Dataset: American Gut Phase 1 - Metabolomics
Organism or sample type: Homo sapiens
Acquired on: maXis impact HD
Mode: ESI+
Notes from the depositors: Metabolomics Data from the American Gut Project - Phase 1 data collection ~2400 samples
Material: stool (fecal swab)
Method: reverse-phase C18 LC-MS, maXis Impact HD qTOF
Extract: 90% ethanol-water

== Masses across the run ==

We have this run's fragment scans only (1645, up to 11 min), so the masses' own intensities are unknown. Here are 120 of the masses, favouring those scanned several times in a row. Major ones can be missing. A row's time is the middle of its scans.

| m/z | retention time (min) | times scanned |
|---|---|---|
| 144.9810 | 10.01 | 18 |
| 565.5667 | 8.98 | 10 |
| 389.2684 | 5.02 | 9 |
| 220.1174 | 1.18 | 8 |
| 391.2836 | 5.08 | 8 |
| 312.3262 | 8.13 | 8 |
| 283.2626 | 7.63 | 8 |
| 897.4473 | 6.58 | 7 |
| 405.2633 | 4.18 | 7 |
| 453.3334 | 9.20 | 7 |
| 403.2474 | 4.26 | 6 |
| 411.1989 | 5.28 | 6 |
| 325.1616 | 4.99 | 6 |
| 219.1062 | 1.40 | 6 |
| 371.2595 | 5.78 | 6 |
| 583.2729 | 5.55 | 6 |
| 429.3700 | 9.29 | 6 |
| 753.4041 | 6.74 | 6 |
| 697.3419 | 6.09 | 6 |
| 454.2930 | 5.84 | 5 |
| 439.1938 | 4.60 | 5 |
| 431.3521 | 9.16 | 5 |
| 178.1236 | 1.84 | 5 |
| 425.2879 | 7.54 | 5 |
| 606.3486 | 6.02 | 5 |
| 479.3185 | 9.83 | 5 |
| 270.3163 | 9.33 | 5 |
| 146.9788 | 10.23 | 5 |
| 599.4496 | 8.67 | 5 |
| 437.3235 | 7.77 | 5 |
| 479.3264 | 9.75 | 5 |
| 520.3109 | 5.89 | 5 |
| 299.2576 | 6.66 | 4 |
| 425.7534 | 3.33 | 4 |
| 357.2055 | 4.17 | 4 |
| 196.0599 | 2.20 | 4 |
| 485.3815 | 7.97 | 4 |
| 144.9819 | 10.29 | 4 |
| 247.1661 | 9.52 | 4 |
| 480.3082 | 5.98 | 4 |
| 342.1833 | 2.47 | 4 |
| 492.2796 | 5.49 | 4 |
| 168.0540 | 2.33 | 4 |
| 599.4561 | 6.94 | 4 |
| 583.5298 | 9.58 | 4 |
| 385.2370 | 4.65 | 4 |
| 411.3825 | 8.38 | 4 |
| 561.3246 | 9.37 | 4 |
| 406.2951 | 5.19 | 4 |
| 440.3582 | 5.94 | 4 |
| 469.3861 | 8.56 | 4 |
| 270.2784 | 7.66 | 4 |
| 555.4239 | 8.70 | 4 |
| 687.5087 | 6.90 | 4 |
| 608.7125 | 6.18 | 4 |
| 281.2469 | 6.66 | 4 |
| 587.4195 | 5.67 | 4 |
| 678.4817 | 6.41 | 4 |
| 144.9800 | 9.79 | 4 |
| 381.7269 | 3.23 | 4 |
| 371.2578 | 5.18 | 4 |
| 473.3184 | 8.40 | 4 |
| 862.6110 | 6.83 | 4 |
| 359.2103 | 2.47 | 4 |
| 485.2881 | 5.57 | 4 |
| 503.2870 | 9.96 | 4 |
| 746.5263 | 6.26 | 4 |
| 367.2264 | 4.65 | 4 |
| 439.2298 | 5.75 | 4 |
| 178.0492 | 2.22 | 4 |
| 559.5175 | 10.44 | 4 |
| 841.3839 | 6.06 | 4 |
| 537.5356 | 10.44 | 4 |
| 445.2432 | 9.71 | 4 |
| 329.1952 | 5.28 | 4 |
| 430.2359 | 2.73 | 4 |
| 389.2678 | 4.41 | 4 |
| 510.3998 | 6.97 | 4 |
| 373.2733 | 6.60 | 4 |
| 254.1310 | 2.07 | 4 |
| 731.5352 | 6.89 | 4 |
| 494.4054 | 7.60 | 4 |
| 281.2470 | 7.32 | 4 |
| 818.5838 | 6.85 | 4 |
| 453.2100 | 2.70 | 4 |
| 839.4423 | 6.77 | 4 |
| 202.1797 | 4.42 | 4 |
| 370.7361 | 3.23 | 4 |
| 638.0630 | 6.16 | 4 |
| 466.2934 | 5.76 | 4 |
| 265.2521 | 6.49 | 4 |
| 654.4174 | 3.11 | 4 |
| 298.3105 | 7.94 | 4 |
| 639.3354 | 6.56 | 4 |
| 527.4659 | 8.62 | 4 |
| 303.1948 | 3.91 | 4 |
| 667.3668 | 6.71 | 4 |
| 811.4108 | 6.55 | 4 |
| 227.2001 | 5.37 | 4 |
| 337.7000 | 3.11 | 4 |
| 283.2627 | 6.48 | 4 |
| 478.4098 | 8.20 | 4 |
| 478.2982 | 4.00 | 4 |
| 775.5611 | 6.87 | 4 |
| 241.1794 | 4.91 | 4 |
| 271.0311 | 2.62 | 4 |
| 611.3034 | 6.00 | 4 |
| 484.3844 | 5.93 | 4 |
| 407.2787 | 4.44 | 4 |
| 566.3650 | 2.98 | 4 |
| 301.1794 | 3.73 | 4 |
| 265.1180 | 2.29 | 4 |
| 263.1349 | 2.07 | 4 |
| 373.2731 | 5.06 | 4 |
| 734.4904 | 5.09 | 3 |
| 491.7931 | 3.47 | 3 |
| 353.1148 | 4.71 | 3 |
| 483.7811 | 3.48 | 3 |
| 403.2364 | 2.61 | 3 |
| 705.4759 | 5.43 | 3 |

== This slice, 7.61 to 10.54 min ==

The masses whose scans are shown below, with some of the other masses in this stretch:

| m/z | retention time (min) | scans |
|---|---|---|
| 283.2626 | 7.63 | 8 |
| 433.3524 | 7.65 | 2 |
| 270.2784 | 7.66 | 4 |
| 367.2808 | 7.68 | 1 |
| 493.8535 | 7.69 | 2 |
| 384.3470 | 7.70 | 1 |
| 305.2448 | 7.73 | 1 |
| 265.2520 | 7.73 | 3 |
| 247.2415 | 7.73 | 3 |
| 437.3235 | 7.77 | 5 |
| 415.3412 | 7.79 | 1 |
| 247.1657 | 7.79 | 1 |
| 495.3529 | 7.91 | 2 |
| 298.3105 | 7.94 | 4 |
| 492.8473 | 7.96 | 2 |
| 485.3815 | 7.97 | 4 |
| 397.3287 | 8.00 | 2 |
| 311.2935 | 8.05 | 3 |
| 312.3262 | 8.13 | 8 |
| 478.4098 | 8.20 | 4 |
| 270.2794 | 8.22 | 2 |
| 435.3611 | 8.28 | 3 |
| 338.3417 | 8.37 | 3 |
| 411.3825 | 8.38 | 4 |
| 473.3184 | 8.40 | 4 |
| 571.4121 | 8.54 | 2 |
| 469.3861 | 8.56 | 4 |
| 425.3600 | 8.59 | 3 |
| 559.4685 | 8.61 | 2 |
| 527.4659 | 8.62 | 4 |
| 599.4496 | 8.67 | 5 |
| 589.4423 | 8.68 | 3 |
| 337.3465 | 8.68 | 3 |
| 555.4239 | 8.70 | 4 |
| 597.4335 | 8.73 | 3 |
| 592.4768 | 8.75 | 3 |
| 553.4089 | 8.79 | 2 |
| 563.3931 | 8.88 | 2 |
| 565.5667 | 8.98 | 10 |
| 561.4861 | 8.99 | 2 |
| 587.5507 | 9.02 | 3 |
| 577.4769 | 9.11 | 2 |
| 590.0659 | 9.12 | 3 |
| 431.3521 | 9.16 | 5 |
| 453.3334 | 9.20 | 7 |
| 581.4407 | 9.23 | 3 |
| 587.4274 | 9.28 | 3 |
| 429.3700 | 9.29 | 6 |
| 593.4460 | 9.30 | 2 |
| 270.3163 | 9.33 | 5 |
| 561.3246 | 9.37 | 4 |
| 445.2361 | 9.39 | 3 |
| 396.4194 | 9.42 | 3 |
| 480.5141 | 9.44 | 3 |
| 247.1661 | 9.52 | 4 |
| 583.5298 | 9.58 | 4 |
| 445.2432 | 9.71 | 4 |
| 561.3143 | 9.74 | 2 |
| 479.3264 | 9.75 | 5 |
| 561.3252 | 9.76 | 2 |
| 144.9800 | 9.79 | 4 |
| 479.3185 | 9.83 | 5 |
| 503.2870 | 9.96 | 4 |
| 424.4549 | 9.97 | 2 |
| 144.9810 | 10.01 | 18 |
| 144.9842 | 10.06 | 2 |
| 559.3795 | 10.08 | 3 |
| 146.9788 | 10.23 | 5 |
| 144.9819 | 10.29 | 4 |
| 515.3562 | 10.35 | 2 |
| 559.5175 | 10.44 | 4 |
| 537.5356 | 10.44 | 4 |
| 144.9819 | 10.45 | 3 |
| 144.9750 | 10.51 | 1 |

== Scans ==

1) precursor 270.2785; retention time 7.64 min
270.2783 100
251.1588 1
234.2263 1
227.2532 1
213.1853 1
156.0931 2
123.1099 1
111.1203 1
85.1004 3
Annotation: Ion formula C17H36NO+; adduct and structure open.

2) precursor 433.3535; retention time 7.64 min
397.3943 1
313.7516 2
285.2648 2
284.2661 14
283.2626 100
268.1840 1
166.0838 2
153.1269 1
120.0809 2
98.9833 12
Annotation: Likely 2-[2-[2-(2-hydroxyethoxy)ethoxy]ethoxy]ethyl hexadecanoate, CCCCCCCCCCCCCCCC(=O)OCCOCCOCCOCCO or a close isomer (C24H48O6, [M+H]+). (p = 0.80). Likely class: Fatty Acyls.
Peak formulas, by exact mass: 283.2626: C18H35O2+

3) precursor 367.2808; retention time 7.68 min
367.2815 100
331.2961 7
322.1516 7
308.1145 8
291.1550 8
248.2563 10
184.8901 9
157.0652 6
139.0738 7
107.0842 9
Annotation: Best ion formula, uncertain: C20H40NaO4+. This scan alone may not settle the call.

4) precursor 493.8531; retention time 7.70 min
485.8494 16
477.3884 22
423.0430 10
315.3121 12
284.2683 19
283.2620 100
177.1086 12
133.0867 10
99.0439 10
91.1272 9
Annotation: Fragments with one fitting formula: 99.0439 C5H7O2+.

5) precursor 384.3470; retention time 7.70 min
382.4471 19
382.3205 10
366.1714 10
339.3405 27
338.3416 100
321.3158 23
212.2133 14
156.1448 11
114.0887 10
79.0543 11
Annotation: Best ion formula, uncertain: C23H46NO3+.

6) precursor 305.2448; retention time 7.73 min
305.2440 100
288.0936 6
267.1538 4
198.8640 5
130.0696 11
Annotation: Ion formula C18H34NaO2+; adduct and structure open. This ion alone may not settle the call.

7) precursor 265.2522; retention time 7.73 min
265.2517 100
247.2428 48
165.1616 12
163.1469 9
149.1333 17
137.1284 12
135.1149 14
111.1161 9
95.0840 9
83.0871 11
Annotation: Ion formula C18H33O+; adduct and structure open. This scan alone may not settle the call.

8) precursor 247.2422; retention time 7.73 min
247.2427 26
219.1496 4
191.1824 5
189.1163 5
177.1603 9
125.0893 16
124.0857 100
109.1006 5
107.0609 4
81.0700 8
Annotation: Best ion formula, uncertain: C18H31+. This scan alone may not settle the call. Much of the strong signal is not assigned to this ion.

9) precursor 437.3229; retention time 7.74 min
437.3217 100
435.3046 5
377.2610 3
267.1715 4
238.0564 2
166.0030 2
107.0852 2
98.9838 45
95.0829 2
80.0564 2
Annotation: Best ion formula, uncertain: C24H46NaO5+. This ion alone may not settle the call. (p = 0.71).
Peak formulas, by exact mass: 107.0852: C8H11+; 437.3217: C24H46NaO5+ (precursor)

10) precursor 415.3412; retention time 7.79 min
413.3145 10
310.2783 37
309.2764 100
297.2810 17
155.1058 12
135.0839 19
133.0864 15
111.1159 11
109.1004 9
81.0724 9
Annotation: Best ion formula, uncertain: C24H47O5+.

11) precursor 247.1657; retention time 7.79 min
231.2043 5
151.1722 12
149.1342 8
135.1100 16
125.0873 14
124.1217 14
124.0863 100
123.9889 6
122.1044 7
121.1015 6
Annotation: Best ion formula, uncertain: C12H19N6+. This scan alone may not settle the call. (p = 0.90).
Peak formulas, by exact mass: 124.0863: C6H10N3+

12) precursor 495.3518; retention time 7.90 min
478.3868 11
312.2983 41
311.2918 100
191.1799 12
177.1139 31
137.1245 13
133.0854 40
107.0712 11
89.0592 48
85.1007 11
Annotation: Fragments with one fitting formula: 133.0854 C6H13O3+, 89.0592 C4H9O2+, 85.1007 C6H13+. Often a marker: 133.0854 (polyethylene glycol unit), 89.0592 (polyethylene glycol unit); isomers are possible.

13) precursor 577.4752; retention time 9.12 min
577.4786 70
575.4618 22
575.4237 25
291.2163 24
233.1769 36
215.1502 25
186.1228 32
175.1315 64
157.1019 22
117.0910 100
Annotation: Fragments with one fitting formula: 117.0910 C6H13O2+.

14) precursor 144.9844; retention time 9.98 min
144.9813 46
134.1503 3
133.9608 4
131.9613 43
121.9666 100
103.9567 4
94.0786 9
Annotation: Likely inorganic or metal-containing ion. This scan alone may not settle the call. (p = 0.77)

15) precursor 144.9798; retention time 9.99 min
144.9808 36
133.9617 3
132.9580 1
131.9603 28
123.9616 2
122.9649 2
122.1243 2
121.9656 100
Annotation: Likely inorganic or metal-containing ion. (p = 0.80)

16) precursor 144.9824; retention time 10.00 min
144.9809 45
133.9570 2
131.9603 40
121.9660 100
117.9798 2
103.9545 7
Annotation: Likely inorganic or metal-containing ion. (p = 0.80)

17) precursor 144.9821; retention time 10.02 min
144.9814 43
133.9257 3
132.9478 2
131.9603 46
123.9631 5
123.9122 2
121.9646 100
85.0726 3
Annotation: Likely inorganic or metal-containing ion. (p = 0.80)

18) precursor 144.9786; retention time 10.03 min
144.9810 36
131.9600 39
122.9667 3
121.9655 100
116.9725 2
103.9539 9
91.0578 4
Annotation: Likely inorganic or metal-containing ion. This scan alone may not settle the call. (p = 0.78)

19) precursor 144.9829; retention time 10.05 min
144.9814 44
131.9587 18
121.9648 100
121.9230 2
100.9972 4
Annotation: Best ion formula, uncertain: C5H2N2NaS+. Much of the strong signal is not assigned to this ion.

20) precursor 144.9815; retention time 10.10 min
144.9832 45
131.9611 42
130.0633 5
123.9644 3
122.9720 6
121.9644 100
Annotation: Likely inorganic or metal-containing ion. (p = 0.80)

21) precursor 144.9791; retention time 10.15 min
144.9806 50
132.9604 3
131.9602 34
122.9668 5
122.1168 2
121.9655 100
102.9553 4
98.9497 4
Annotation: Likely inorganic or metal-containing ion. This scan alone may not settle the call. (p = 0.75)

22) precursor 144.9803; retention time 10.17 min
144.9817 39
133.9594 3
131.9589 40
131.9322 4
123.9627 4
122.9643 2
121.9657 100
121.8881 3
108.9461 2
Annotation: Likely inorganic or metal-containing ion. (p = 0.80)

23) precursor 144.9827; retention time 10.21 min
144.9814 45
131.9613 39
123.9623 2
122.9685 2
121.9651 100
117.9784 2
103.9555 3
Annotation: Likely inorganic or metal-containing ion. (p = 0.80)

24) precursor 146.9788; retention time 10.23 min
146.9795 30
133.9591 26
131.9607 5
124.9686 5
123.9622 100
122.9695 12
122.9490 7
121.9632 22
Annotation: Likely inorganic or metal-containing ion. (p = 0.80)

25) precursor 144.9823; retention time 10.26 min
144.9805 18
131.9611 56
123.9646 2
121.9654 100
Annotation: Likely inorganic or metal-containing ion. (p = 0.80)

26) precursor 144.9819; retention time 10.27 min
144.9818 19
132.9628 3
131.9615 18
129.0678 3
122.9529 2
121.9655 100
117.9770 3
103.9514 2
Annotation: Likely inorganic or metal-containing ion. (p = 0.80)

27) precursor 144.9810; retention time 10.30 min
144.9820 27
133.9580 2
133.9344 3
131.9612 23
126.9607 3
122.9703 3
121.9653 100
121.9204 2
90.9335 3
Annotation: Likely inorganic or metal-containing ion. (p = 0.80)

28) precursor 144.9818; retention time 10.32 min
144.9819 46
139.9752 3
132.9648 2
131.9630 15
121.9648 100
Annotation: Likely inorganic or metal-containing ion. (p = 0.65)

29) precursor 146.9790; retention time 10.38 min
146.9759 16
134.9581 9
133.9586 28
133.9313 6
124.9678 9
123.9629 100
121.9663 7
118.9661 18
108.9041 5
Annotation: Likely inorganic or metal-containing ion. This scan alone may not settle the call. (p = 0.78)

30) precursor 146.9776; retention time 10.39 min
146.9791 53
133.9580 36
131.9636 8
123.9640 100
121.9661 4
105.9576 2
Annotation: Likely inorganic or metal-containing ion. (p = 0.80)

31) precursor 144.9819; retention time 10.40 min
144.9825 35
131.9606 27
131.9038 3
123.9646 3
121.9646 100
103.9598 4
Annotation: Likely inorganic or metal-containing ion. (p = 0.80)

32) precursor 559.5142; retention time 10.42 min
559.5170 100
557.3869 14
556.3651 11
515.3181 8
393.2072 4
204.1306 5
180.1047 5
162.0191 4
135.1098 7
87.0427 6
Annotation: Best ion formula, uncertain: C34H68N2NaO2+. This ion alone may not settle the call.

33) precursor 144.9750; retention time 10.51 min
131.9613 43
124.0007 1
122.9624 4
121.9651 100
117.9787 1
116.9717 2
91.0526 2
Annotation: Likely inorganic or metal-containing ion. (p = 0.80)

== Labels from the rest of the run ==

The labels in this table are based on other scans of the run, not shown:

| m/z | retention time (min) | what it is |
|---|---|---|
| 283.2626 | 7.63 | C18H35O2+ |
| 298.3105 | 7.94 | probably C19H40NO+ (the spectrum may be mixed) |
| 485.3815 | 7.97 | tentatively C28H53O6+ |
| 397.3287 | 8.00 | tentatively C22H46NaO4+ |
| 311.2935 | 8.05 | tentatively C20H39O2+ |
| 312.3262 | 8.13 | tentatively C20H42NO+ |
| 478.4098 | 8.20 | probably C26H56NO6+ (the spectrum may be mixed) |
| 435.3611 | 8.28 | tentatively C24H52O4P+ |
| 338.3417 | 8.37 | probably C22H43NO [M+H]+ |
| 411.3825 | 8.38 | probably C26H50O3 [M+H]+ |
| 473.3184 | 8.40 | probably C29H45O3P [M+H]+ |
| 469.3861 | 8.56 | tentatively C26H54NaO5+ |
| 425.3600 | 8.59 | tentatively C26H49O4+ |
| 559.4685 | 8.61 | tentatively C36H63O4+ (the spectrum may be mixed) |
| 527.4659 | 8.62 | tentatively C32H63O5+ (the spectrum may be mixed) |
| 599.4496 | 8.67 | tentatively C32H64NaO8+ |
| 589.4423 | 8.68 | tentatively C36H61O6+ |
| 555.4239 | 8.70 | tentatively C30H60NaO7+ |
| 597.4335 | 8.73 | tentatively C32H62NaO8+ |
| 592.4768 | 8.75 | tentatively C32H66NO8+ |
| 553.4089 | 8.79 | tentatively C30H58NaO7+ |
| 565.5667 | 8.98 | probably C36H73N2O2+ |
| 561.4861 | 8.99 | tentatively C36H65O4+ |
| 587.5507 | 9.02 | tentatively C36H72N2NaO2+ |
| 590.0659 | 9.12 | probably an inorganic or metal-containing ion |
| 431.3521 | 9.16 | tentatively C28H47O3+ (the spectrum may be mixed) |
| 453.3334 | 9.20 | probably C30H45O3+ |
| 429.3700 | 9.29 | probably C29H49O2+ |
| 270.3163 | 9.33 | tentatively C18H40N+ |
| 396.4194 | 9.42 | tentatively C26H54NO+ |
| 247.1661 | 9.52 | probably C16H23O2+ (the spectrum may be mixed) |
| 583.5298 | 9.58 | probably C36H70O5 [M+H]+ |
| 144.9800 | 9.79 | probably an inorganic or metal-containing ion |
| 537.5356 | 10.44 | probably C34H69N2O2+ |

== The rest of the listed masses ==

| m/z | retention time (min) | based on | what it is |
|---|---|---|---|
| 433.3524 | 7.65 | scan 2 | likely 2-[2-[2-(2-hydroxyethoxy)ethoxy]ethoxy]ethyl hexadecanoate or an isomer, C24H48O6 [M+H]+, usually a lab contaminant |
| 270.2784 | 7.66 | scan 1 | probably C17H36NO+ |
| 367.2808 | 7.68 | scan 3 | tentatively C20H40NaO4+ |
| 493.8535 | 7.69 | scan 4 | unassigned |
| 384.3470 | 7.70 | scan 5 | tentatively C23H46NO3+ |
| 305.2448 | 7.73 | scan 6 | probably C18H34NaO2+ |
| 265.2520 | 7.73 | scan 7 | probably C18H33O+ |
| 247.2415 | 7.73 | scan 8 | tentatively C18H31+ (the spectrum may be mixed) |
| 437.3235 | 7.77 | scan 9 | tentatively C24H46NaO5+ |
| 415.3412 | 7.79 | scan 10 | tentatively C24H47O5+ |
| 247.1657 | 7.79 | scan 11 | tentatively C12H19N6+ |
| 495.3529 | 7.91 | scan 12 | unassigned |
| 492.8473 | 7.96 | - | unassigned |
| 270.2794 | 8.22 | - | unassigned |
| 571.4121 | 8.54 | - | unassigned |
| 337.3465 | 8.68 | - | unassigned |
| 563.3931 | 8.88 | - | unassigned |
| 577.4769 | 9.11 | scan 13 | unassigned |
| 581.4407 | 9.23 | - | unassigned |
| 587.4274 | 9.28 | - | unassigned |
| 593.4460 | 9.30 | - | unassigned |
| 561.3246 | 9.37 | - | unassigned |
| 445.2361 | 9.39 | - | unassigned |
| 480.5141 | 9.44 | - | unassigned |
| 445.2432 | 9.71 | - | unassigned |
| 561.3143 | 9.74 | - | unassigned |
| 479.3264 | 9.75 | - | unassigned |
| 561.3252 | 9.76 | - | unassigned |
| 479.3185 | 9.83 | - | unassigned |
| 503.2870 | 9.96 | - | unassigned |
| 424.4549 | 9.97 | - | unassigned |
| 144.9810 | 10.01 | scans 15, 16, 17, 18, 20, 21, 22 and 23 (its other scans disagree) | probably an inorganic or metal-containing ion |
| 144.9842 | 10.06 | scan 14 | probably an inorganic or metal-containing ion |
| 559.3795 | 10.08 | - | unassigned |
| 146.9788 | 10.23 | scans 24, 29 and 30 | probably an inorganic or metal-containing ion |
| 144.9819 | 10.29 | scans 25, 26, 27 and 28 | probably an inorganic or metal-containing ion |
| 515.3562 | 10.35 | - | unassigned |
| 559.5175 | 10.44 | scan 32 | tentatively C34H68N2NaO2+ |
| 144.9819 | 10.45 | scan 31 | probably an inorganic or metal-containing ion |
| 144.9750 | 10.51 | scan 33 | probably an inorganic or metal-containing ion |